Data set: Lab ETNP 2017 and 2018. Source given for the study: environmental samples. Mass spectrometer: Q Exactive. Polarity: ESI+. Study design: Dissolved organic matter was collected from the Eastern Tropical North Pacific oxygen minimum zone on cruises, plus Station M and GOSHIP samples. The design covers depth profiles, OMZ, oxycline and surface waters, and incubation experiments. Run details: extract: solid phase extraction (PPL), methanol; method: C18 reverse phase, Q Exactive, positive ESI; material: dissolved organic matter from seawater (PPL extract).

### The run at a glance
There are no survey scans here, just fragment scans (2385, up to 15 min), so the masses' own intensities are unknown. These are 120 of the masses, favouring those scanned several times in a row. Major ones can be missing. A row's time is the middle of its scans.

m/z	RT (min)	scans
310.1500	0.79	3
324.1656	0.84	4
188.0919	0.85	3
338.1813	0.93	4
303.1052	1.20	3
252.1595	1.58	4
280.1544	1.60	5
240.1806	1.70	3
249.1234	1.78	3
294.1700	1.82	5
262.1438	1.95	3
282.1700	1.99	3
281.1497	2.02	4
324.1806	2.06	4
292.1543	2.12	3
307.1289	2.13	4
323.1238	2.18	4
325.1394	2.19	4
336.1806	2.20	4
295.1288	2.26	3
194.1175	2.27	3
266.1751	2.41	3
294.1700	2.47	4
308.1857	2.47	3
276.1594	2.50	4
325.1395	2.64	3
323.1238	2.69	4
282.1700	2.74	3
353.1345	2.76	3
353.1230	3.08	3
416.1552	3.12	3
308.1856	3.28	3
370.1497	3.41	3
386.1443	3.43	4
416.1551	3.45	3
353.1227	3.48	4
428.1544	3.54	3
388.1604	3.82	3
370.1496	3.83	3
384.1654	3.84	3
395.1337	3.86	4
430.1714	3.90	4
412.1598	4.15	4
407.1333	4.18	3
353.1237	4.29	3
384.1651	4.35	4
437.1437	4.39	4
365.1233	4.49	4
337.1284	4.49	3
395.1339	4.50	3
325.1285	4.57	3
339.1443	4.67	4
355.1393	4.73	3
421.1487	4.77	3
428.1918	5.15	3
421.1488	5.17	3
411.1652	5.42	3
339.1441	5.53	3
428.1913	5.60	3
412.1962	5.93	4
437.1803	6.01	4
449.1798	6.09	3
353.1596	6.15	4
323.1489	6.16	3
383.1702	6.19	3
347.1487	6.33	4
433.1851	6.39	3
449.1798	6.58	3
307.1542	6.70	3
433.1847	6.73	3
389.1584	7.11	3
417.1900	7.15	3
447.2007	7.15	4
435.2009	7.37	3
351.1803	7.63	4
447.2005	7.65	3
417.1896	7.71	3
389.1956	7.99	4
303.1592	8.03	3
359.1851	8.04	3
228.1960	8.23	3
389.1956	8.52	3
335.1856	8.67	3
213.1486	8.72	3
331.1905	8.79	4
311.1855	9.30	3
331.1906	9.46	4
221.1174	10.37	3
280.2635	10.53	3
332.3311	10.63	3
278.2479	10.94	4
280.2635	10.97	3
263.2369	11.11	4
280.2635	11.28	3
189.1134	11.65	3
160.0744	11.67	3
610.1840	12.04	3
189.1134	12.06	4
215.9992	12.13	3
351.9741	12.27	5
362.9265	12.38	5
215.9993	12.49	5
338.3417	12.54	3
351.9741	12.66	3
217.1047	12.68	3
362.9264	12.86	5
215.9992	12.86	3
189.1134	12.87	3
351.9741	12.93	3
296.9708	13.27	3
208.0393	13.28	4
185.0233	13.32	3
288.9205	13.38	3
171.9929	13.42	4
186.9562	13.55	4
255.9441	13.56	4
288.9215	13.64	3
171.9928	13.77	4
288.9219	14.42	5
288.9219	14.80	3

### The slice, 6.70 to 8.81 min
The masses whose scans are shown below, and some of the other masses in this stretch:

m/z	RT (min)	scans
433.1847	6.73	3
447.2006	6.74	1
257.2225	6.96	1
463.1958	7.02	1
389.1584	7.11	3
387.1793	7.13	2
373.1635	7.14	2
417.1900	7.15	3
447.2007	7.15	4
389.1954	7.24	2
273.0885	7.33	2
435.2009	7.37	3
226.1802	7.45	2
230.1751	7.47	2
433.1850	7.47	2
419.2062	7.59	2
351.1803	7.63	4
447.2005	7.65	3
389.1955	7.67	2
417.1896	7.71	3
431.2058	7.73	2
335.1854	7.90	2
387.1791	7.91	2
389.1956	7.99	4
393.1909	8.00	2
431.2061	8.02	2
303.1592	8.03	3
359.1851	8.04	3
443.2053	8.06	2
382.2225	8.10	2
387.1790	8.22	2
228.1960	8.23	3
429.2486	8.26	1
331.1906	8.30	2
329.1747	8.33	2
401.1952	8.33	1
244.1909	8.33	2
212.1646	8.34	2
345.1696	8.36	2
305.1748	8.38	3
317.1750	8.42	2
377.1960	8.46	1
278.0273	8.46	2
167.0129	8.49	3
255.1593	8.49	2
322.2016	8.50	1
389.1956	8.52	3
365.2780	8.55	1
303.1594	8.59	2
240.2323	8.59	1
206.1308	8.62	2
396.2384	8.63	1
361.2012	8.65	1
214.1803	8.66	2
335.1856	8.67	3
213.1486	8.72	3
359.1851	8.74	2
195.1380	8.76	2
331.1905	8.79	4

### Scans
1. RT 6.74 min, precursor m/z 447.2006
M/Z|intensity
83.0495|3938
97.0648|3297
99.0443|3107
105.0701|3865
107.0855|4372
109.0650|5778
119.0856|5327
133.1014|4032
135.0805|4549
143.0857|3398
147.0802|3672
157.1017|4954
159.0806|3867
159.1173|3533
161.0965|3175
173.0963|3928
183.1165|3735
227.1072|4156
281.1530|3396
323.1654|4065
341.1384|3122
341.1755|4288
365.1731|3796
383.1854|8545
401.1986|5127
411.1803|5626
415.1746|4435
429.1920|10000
Ion formula C24H31O8+; adduct and structure open. (p = 0.96).
Annotated peaks: 83.0495 C5H7O+ | 97.0648 C6H9O+ | 99.0443 C5H7O2+ | 105.0701 C8H9+ | 107.0855 C8H11+ | 109.0650 C7H9O+ | 119.0856 C9H11+ | 133.1014 C10H13+ | 135.0805 C9H11O+ | 143.0857 C11H11+ | 147.0802 C10H11O+ | 157.1017 C12H13+ | 159.0806 C11H11O+ | 159.1173 C12H15+ | 161.0965 C11H13O+ | 173.0963 C12H13O+ | 183.1165 C14H15+ | 227.1072 C15H15O2+ | 281.1530 C19H21O2+ | 323.1654 C21H23O3+ | 341.1384 C20H21O5+ | 341.1755 C21H25O4+ | 383.1854 C23H27O5+ loss of CH2O2 + H2O | 411.1803 C24H27O6+ loss of 2 H2O | 415.1746 C23H27O7+ loss of CH4O | 429.1920 C24H29O7+ loss of H2O

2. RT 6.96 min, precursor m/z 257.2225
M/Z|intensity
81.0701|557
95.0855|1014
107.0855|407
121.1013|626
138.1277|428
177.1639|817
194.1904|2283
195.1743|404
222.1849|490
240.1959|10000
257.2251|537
C14H29N2O2+; most likely C14H28N2O2 as [M+H]+. No structure assigned. (p = 0.79). Likely class: Fatty Acyls.
Annotated peaks: 81.0701 C6H9+ | 95.0855 C7H11+ | 107.0855 C8H11+ | 121.1013 C9H13+ | 138.1277 C9H16N+ | 177.1639 C13H21+ | 194.1904 C13H24N+ loss of CH5NO2 | 195.1743 C13H23O+ loss of CH6N2O | 222.1849 C14H24NO+ loss of H2O + NH3 | 240.1959 C14H26NO2+ loss of NH3 | 257.2251 C14H29N2O2+ (precursor)
Chance of each structure: tetradecanediamide, NC(=O)CCCCCCCCCCCCC(N)=O as [M+H]+ (0.44) | 13-cyanotridecanoic acid, N#CCCCCCCCCCCCCC(=O)O as [M+NH4]+ (0.07) | other (0.49)

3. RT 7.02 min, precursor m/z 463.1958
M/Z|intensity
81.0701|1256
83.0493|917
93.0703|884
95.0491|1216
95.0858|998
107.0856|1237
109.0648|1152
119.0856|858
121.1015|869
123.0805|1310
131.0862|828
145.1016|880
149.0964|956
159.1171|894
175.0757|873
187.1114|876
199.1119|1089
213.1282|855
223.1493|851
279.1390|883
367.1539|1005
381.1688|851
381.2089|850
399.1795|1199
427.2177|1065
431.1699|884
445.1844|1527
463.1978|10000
Best ion formula, uncertain: C24H31O9+. (p = 0.62).
Annotated peaks: 81.0701 C6H9+ | 83.0493 C5H7O+ | 93.0703 C7H9+ | 95.0491 C6H7O+ | 95.0858 C7H11+ | 107.0856 C8H11+ | 109.0648 C7H9O+ | 119.0856 C9H11+ | 121.1015 C9H13+ | 123.0805 C8H11O+ | 131.0862 C10H11+ | 145.1016 C11H13+ | 149.0964 C10H13O+ | 159.1171 C12H15+ | 175.0757 C11H11O2+ | 187.1114 C13H15O+ | 199.1119 C14H15O+ | 213.1282 C15H17O+ | 223.1493 C17H19+ | 279.1390 C19H19O2+ | 367.1539 C22H23O5+ | 381.1688 C23H25O5+ | 399.1795 C23H27O6+ loss of CH2O2 + H2O | 431.1699 C23H27O8+ loss of CH4O | 445.1844 C24H29O8+ loss of H2O | 463.1978 C24H31O9+ (precursor)

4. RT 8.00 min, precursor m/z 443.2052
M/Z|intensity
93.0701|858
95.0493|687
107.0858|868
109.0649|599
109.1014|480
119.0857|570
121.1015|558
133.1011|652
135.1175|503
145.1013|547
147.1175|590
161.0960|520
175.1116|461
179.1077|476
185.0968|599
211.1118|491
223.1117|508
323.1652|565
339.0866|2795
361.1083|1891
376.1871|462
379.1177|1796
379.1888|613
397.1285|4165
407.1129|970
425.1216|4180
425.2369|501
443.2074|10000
Best ion formula, uncertain: C25H31O7+. Another ion of the same compound would help confirm this. Much of the strong signal is not assigned to this ion.

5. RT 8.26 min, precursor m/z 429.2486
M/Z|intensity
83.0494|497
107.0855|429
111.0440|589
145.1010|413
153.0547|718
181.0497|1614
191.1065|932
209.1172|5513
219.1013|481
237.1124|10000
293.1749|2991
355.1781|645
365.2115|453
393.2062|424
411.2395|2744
C22H37O8+; most likely C22H36O8 as [M+H]+. No structure assigned. (p = 0.90).
Annotated peaks: 83.0494 C5H7O+ | 107.0855 C8H11+ | 111.0440 C6H7O2+ | 145.1010 C11H13+ | 153.0547 C8H9O3+ | 181.0497 C9H9O4+ | 191.1065 C12H15O2+ | 209.1172 C12H17O3+ | 219.1013 C13H15O3+ | 237.1124 C13H17O4+ | 293.1749 C17H25O4+

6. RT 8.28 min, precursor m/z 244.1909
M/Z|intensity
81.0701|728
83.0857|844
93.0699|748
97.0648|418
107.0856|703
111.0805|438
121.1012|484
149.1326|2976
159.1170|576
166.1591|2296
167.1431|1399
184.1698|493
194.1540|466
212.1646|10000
C13H26NO3+; most likely C13H25NO3 as [M+H]+. No structure assigned. (p = 1.00). Likely class: Fatty Acyls.
Annotated peaks: 81.0701 C6H9+ | 83.0857 C6H11+ | 93.0699 C7H9+ | 97.0648 C6H9O+ | 107.0856 C8H11+ | 111.0805 C7H11O+ | 121.1012 C9H13+ | 149.1326 C11H17+ | 159.1170 C12H15+ | 166.1591 C11H20N+ loss of C2H6O3 | 167.1431 C11H19O+ loss of C2H7NO2 | 184.1698 C11H22NO+ loss of C2H4O2 | 194.1540 C12H20NO+ | 212.1646 C12H22NO2+ loss of CH4O

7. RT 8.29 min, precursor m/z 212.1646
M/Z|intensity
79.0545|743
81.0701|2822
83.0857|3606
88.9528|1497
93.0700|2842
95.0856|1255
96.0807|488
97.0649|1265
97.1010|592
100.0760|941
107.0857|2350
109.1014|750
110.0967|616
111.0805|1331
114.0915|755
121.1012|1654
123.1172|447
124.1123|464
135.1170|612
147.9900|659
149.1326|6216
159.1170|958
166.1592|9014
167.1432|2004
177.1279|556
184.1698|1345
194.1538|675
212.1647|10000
Ion formula C12H22NO2+; adduct and structure open. (p = 1.00).
Annotated peaks: 79.0545 C6H7+ | 81.0701 C6H9+ | 83.0857 C6H11+ | 93.0700 C7H9+ | 95.0856 C7H11+ | 96.0807 C6H10N+ | 97.0649 C6H9O+ | 97.1010 C7H13+ | 100.0760 C5H10NO+ | 107.0857 C8H11+ | 109.1014 C8H13+ | 110.0967 C7H12N+ | 111.0805 C7H11O+ | 114.0915 C6H12NO+ loss of C6H10O | 121.1012 C9H13+ loss of C3H9NO2 | 123.1172 C9H15+ loss of C3H7NO2 | 124.1123 C8H14N+ loss of C4H8O2 | 135.1170 C10H15+ loss of C2H7NO2 | 149.1326 C11H17+ loss of CH5NO2 | 159.1170 C12H15+ loss of 2 H2O + NH3 | 166.1592 C11H20N+ loss of CH2O2 | 167.1432 C11H19O+ loss of CH3NO | 177.1279 C12H17O+ loss of H2O + NH3 | 184.1698 C11H22NO+ loss of CO | 194.1538 C12H20NO+ loss of H2O | 212.1647 C12H22NO2+ (precursor)

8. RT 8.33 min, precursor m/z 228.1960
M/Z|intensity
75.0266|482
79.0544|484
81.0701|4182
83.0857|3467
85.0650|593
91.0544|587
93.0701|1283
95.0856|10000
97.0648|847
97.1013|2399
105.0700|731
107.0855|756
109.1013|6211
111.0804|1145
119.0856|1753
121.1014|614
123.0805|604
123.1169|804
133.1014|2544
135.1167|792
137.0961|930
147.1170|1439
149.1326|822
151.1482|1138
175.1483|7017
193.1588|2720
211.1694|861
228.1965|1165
Ion formula C13H26NO2+; adduct and structure open. (p = 1.00). Likely class: Fatty Acyls.
Annotated peaks: 79.0544 C6H7+ | 81.0701 C6H9+ | 83.0857 C6H11+ | 85.0650 C5H9O+ | 91.0544 C7H7+ | 93.0701 C7H9+ | 95.0856 C7H11+ | 97.0648 C6H9O+ | 97.1013 C7H13+ | 105.0700 C8H9+ | 107.0855 C8H11+ | 109.1013 C8H13+ | 111.0804 C7H11O+ | 119.0856 C9H11+ | 121.1014 C9H13+ | 123.0805 C8H11O+ | 123.1169 C9H15+ | 133.1014 C10H13+ | 135.1167 C10H15+ | 147.1170 C11H15+ | 149.1326 C11H17+ | 151.1482 C11H19+ loss of C2H7NO2 | 175.1483 C13H19+ loss of 2 H2O + NH3 | 193.1588 C13H21O+ loss of H2O + NH3 | 211.1694 C13H23O2+ loss of NH3 | 228.1965 C13H26NO2+ (precursor)

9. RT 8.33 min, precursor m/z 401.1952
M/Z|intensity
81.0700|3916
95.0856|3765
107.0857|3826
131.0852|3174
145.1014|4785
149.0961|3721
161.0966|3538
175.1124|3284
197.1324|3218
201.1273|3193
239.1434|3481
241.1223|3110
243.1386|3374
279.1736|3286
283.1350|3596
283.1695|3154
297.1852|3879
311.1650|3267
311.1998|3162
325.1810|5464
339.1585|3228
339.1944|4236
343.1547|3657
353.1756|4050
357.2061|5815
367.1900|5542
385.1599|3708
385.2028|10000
Best ion formula, uncertain: C23H29O6+. A better scan would help confirm this. (p = 0.75).
Annotated peaks: 81.0700 C6H9+ | 95.0856 C7H11+ | 107.0857 C8H11+ | 131.0852 C10H11+ | 145.1014 C11H13+ | 149.0961 C10H13O+ | 161.0966 C11H13O+ | 175.1124 C12H15O+ | 197.1324 C15H17+ | 201.1273 C14H17O+ | 239.1434 C17H19O+ | 241.1223 C16H17O2+ | 243.1386 C16H19O2+ | 279.1736 C20H23O+ | 283.1695 C19H23O2+ | 297.1852 C20H25O2+ | 311.1650 C20H23O3+ loss of C3H6O3 | 311.1998 C21H27O2+ loss of C2H2O4 | 325.1810 C21H25O3+ loss of C2H4O3 | 339.1585 C21H23O4+ loss of C2H6O2 | 343.1547 C20H23O5+ loss of C3H6O | 353.1756 C22H25O4+ loss of CH4O2 | 357.2061 C22H29O4+ loss of CO2
Chance of each structure for C23H28O6 [M+H]+: CC12CCC(=O)C=C1CC(C(=O)O)C1C3CCC4(CCC(=O)O4)C3(C)CC3OC312 (0.16) | CC12CC3OC34C(C3CC5(CC(=O)CCC54C)OC3=O)C1CCC21CCC(=O)O1 (0.13) | CC12CCC(=O)C=C1CC(C(=O)O)C1C2C(=O)CC2(C)C1CCC21CCC(=O)O1 (0.03) | other (0.68)

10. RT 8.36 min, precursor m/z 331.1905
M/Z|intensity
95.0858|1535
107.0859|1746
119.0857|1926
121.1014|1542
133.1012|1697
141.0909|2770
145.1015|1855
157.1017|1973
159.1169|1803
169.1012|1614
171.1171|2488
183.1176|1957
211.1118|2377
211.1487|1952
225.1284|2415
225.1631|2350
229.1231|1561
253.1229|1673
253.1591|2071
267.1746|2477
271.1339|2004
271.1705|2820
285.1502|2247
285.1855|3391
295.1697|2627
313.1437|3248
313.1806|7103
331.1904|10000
Ion formula C20H27O4+; adduct and structure open. (p = 1.00).
Annotated peaks: 95.0858 C7H11+ | 107.0859 C8H11+ | 119.0857 C9H11+ | 121.1014 C9H13+ | 133.1012 C10H13+ | 141.0909 C8H13O2+ | 145.1015 C11H13+ | 157.1017 C12H13+ | 159.1169 C12H15+ | 169.1012 C13H13+ | 171.1171 C13H15+ | 183.1176 C14H15+ | 211.1118 C15H15O+ | 211.1487 C16H19+ | 225.1284 C16H17O+ | 225.1631 C17H21+ | 229.1231 C15H17O2+ | 253.1229 C17H17O2+ | 253.1591 C18H21O+ loss of C2H6O3 | 267.1746 C19H23O+ loss of CH2O2 + H2O | 271.1339 C17H19O3+ loss of C3H8O | 285.1855 C19H25O2+ loss of CH2O2 | 295.1697 C20H23O2+ loss of 2 H2O | 313.1806 C20H25O3+ loss of H2O | 331.1904 C20H27O4+ (precursor)

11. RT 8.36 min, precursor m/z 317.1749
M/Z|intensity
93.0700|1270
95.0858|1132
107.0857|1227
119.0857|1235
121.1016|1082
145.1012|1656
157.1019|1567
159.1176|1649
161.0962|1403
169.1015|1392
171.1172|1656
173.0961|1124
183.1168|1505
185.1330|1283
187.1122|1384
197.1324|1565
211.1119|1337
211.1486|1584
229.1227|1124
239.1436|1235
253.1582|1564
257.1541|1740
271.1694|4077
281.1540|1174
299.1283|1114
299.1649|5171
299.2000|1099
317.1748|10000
Ion formula C19H25O4+; adduct and structure open. (p = 1.00).
Annotated peaks: 93.0700 C7H9+ | 95.0858 C7H11+ | 107.0857 C8H11+ | 119.0857 C9H11+ | 121.1016 C9H13+ | 145.1012 C11H13+ | 157.1019 C12H13+ | 159.1176 C12H15+ | 161.0962 C11H13O+ | 169.1015 C13H13+ | 171.1172 C13H15+ | 173.0961 C12H13O+ | 183.1168 C14H15+ | 185.1330 C14H17+ | 187.1122 C13H15O+ | 197.1324 C15H17+ | 211.1119 C15H15O+ | 211.1486 C16H19+ | 229.1227 C15H17O2+ loss of C4H8O2 | 239.1436 C17H19O+ loss of C2H6O3 | 253.1582 C18H21O+ loss of CH2O2 + H2O | 257.1541 C17H21O2+ loss of C2H4O2 | 271.1694 C18H23O2+ loss of CH2O2 | 281.1540 C19H21O2+ loss of 2 H2O | 299.1649 C19H23O3+ loss of H2O | 317.1748 C19H25O4+ (precursor)

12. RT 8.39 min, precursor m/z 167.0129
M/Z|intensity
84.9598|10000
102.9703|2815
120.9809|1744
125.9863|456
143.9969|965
Reads as inorganic or metal-containing ion. (p = 0.80)

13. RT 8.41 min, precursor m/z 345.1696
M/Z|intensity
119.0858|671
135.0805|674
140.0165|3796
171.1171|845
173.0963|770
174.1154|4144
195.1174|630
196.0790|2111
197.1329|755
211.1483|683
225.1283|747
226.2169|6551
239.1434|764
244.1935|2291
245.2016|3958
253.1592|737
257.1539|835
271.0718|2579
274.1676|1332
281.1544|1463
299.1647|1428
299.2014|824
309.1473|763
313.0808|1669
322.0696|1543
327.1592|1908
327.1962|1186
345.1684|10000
Best ion formula, uncertain: C20H25O5+.

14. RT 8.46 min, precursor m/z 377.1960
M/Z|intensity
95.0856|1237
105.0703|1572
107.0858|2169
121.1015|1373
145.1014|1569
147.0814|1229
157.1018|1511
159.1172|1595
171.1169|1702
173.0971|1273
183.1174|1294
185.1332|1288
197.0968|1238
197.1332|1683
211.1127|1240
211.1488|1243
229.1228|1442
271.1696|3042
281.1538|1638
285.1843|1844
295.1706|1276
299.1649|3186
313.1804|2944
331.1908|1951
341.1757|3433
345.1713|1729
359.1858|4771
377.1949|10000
C21H29O6+; most likely C21H28O6 as [M+H]+. No structure assigned. (p = 0.86).
Annotated peaks: 95.0856 C7H11+ | 105.0703 C8H9+ | 107.0858 C8H11+ | 121.1015 C9H13+ | 145.1014 C11H13+ | 147.0814 C10H11O+ | 157.1018 C12H13+ | 159.1172 C12H15+ | 171.1169 C13H15+ | 173.0971 C12H13O+ | 183.1174 C14H15+ | 185.1332 C14H17+ | 197.0968 C14H13O+ | 197.1332 C15H17+ | 211.1127 C15H15O+ | 211.1488 C16H19+ | 229.1228 C15H17O2+ | 271.1696 C18H23O2+ | 281.1538 C19H21O2+ | 285.1843 C19H25O2+ loss of C2H4O4 | 299.1649 C19H23O3+ loss of C2H6O3 | 313.1804 C20H25O3+ loss of CH2O2 + H2O | 331.1908 C20H27O4+ loss of CH2O2 | 341.1757 C21H25O4+ loss of 2 H2O | 359.1858 C21H27O5+ loss of H2O | 377.1949 C21H29O6+ (precursor)

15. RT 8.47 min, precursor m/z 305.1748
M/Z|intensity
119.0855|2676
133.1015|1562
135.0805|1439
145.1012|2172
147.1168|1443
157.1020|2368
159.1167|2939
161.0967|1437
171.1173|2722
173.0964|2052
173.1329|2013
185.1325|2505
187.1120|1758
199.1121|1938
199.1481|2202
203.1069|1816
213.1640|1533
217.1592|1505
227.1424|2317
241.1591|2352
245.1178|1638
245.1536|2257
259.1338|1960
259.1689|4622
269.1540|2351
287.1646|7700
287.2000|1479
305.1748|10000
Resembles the [M+H]+ spectrum of parthenolide (C=C1C(=O)OC2C1CCC(C)=CCCC1(C)OC21, m/z 249.1485); the precursor differs by +C3H4O. Formula C18H24O4, [M+H]+. The formula is firmer than the structure.
Annotated peaks: 119.0855 C9H11+ | 133.1015 C10H13+ | 135.0805 C9H11O+ | 145.1012 C11H13+ | 147.1168 C11H15+ | 157.1020 C12H13+ | 159.1167 C12H15+ | 161.0967 C11H13O+ | 171.1173 C13H15+ | 173.0964 C12H13O+ | 185.1325 C14H17+ | 187.1120 C13H15O+ | 199.1121 C14H15O+ | 203.1069 C13H15O2+ | 217.1592 C15H21O+ loss of C3H4O3 | 227.1424 C16H19O+ loss of C2H6O3 | 241.1591 C17H21O+ loss of CH2O2 + H2O | 245.1178 C15H17O3+ loss of C3H8O | 245.1536 C16H21O2+ loss of C2H4O2 | 259.1338 C16H19O3+ loss of C2H6O | 259.1689 C17H23O2+ loss of CH2O2 | 269.1540 C18H21O2+ loss of 2 H2O | 287.1646 C18H23O3+ loss of H2O | 305.1748 C18H25O4+ (precursor)

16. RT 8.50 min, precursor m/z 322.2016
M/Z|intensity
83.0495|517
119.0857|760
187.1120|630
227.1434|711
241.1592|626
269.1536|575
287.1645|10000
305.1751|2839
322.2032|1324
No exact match. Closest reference: Psilostachyin B, C=C1C(=O)OC2C1CCC(C)=C1CCC(=O)OC12C ([M+NH4]+ 280.1543), shifted by +42.0470 (+C3H6). That gives C18H24O4 ([M+NH4]+). The scaffold is a hypothesis.
Annotated peaks: 119.0857 C9H11+ | 187.1120 C13H15O+ | 227.1434 C16H19O+ | 241.1592 C17H21O+ | 269.1536 C18H21O2+ loss of 2 H2O + NH3 | 287.1645 C18H23O3+ loss of H2O + NH3 | 305.1751 C18H25O4+ loss of NH3 | 322.2032 C18H28NO4+ (precursor)

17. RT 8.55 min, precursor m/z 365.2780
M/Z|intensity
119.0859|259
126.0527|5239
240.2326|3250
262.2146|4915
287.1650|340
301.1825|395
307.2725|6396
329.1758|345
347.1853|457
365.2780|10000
Lauramidopropyl betaine, CCCCCCCCCCCC(=O)NCCC[N+](C)(C)CC(=O)[O-] or a close isomer (C19H38N2O3, [M+Na]+). (p = 0.90). Likely class: Carboxylic acids and derivatives.
Annotated peaks: 119.0859 C9H11+ | 126.0527 C4H9NNaO2+ | 240.2326 C15H30NO+ | 262.2146 C15H29NNaO+ | 307.2725 C17H36N2NaO+ loss of C2H2O2 | 365.2780 C19H38N2NaO3+ (precursor)

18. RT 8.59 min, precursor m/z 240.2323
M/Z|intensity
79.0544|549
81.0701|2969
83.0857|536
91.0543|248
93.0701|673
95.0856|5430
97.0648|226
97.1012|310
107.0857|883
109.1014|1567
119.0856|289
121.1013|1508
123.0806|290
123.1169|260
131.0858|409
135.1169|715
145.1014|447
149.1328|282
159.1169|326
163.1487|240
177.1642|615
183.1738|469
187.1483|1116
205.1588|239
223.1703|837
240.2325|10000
Ion formula C15H30NO+; adduct and structure open. (p = 0.99).
Annotated peaks: 79.0544 C6H7+ | 81.0701 C6H9+ | 83.0857 C6H11+ | 91.0543 C7H7+ | 93.0701 C7H9+ | 95.0856 C7H11+ | 97.0648 C6H9O+ | 97.1012 C7H13+ | 107.0857 C8H11+ | 109.1014 C8H13+ | 119.0856 C9H11+ | 121.1013 C9H13+ | 123.0806 C8H11O+ | 123.1169 C9H15+ | 163.1487 C12H19+ | 177.1642 C13H21+ | 183.1738 C12H23O+ loss of C3H7N | 240.2325 C15H30NO+ (precursor)

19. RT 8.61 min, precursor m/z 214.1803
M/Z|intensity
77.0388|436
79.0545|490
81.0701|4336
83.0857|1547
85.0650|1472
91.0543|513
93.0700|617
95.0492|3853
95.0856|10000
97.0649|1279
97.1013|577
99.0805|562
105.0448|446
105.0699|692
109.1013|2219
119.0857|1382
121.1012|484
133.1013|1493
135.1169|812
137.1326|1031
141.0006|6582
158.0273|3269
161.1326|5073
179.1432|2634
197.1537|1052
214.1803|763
Ion formula C12H24NO2+; adduct and structure open. (p = 0.91).
Annotated peaks: 77.0388 C6H5+ | 79.0545 C6H7+ | 81.0701 C6H9+ | 83.0857 C6H11+ | 85.0650 C5H9O+ | 91.0543 C7H7+ | 93.0700 C7H9+ | 95.0492 C6H7O+ | 95.0856 C7H11+ | 97.0649 C6H9O+ | 97.1013 C7H13+ | 99.0805 C6H11O+ | 105.0699 C8H9+ | 109.1013 C8H13+ | 119.0857 C9H11+ | 121.1012 C9H13+ | 133.1013 C10H13+ | 135.1169 C10H15+ | 137.1326 C10H17+ loss of C2H7NO2 | 161.1326 C12H17+ loss of 2 H2O + NH3 | 179.1432 C12H19O+ loss of H2O + NH3 | 197.1537 C12H21O2+ loss of NH3 | 214.1803 C12H24NO2+ (precursor)

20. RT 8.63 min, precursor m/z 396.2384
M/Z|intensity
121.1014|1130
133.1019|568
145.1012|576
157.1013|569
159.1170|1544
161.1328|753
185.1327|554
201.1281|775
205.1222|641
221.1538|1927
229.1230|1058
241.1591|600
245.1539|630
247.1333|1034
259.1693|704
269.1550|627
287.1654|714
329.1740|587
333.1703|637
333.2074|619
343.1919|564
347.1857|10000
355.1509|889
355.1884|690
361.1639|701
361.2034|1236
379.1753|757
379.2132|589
C21H34NO6+; most likely C21H30O6 as [M+NH4]+. No structure assigned. (p = 0.97).
Annotated peaks: 121.1014 C9H13+ | 133.1019 C10H13+ | 145.1012 C11H13+ | 157.1013 C12H13+ | 159.1170 C12H15+ | 161.1328 C12H17+ | 185.1327 C14H17+ | 201.1281 C14H17O+ | 205.1222 C13H17O2+ | 221.1538 C14H21O2+ | 245.1539 C16H21O2+ | 247.1333 C15H19O3+ | 259.1693 C17H23O2+ | 329.1740 C20H25O4+ | 333.1703 C19H25O5+ | 333.2074 C20H29O4+ loss of CH5NO2 | 347.1857 C20H27O5+

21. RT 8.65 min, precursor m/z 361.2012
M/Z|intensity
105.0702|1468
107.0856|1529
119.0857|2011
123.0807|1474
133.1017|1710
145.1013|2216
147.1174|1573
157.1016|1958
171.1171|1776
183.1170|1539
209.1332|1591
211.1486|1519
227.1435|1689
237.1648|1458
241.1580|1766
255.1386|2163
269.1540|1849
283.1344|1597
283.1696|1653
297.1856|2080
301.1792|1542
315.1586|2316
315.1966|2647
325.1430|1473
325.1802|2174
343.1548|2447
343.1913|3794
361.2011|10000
Ion formula C21H29O5+; adduct and structure open. (p = 0.99).
Annotated peaks: 105.0702 C8H9+ | 107.0856 C8H11+ | 119.0857 C9H11+ | 123.0807 C8H11O+ | 133.1017 C10H13+ | 145.1013 C11H13+ | 147.1174 C11H15+ | 157.1016 C12H13+ | 171.1171 C13H15+ | 183.1170 C14H15+ | 209.1332 C16H17+ | 211.1486 C16H19+ | 227.1435 C16H19O+ | 237.1648 C18H21+ | 241.1580 C17H21O+ | 255.1386 C17H19O2+ | 269.1540 C18H21O2+ loss of C3H8O3 | 283.1696 C19H23O2+ loss of C2H6O3 | 297.1856 C20H25O2+ loss of CH2O2 + H2O | 301.1792 C19H25O3+ loss of C2H4O2 | 315.1586 C19H23O4+ loss of C2H6O | 315.1966 C20H27O3+ loss of CH2O2 | 325.1802 C21H25O3+ loss of 2 H2O | 343.1913 C21H27O4+ loss of H2O | 361.2011 C21H29O5+ (precursor)

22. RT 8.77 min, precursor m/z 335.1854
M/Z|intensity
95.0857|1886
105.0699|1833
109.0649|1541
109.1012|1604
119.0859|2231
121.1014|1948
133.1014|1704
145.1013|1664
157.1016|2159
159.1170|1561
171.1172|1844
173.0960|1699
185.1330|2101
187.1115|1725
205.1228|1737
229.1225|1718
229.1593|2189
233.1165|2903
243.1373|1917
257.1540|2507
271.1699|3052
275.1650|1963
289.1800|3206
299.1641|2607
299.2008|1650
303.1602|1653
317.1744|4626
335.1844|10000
Ion formula C19H27O5+; adduct and structure open. (p = 1.00).
Annotated peaks: 95.0857 C7H11+ | 105.0699 C8H9+ | 109.0649 C7H9O+ | 109.1012 C8H13+ | 119.0859 C9H11+ | 121.1014 C9H13+ | 133.1014 C10H13+ | 145.1013 C11H13+ | 157.1016 C12H13+ | 159.1170 C12H15+ | 171.1172 C13H15+ | 173.0960 C12H13O+ | 185.1330 C14H17+ | 187.1115 C13H15O+ | 205.1228 C13H17O2+ | 229.1225 C15H17O2+ | 229.1593 C16H21O+ | 233.1165 C14H17O3+ | 243.1373 C16H19O2+ loss of C3H8O3 | 257.1540 C17H21O2+ loss of C2H6O3 | 271.1699 C18H23O2+ loss of CH2O2 + H2O | 275.1650 C17H23O3+ loss of C2H4O2 | 289.1800 C18H25O3+ loss of CH2O2 | 299.1641 C19H23O3+ loss of 2 H2O | 303.1602 C18H23O4+ loss of CH4O | 317.1744 C19H25O4+ loss of H2O | 335.1844 C19H27O5+ (precursor)

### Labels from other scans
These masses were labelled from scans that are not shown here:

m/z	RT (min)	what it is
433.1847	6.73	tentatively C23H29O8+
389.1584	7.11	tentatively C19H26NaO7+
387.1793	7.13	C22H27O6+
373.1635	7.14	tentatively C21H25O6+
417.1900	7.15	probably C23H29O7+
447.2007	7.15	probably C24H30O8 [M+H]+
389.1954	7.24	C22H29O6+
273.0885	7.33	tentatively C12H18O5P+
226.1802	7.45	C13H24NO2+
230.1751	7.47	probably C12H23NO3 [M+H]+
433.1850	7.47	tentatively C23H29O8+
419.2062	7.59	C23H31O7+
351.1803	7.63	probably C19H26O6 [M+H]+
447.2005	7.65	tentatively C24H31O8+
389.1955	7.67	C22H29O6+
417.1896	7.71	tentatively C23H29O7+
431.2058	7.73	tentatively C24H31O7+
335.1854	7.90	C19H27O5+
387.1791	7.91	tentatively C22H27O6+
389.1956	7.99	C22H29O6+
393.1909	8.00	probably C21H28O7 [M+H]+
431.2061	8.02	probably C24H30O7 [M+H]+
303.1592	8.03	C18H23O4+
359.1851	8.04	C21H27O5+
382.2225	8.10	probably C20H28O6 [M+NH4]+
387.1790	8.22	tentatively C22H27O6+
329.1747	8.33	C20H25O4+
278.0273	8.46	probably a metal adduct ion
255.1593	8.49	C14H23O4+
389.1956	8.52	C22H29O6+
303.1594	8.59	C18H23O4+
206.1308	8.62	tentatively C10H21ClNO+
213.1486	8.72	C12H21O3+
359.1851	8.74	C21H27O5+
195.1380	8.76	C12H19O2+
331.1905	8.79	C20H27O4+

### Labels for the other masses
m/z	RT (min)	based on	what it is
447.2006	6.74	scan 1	C24H31O8+
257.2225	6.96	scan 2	probably C14H28N2O2 [M+H]+
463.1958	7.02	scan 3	tentatively C24H31O9+
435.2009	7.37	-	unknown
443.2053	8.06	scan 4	tentatively C25H31O7+ (the spectrum may be mixed)
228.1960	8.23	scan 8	C13H26NO2+
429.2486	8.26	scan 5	probably C22H36O8 [M+H]+
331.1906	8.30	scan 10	C20H27O4+
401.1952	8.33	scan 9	tentatively C23H29O6+
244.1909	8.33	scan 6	probably C13H25NO3 [M+H]+
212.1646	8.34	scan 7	C12H22NO2+
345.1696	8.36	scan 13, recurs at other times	tentatively C20H25O5+ (perhaps background, or a peak's tail)
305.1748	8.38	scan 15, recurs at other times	probably C18H24O4 [M+H]+ (perhaps background, or a peak's tail)
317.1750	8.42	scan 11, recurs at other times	C19H25O4+ (perhaps background, or a peak's tail)
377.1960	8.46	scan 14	probably C21H28O6 [M+H]+
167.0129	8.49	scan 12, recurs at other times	probably an inorganic or metal-containing ion (perhaps background, or a peak's tail)
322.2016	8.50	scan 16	probably C18H24O4 [M+NH4]+
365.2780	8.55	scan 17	Lauramidopropyl betaine or an isomer, C19H38N2O3 [M+Na]+, usually a lab contaminant
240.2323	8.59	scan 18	C15H30NO+
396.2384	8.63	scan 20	probably C21H30O6 [M+NH4]+
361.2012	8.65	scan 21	C21H29O5+
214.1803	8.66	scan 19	C12H24NO2+
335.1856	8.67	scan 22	C19H27O5+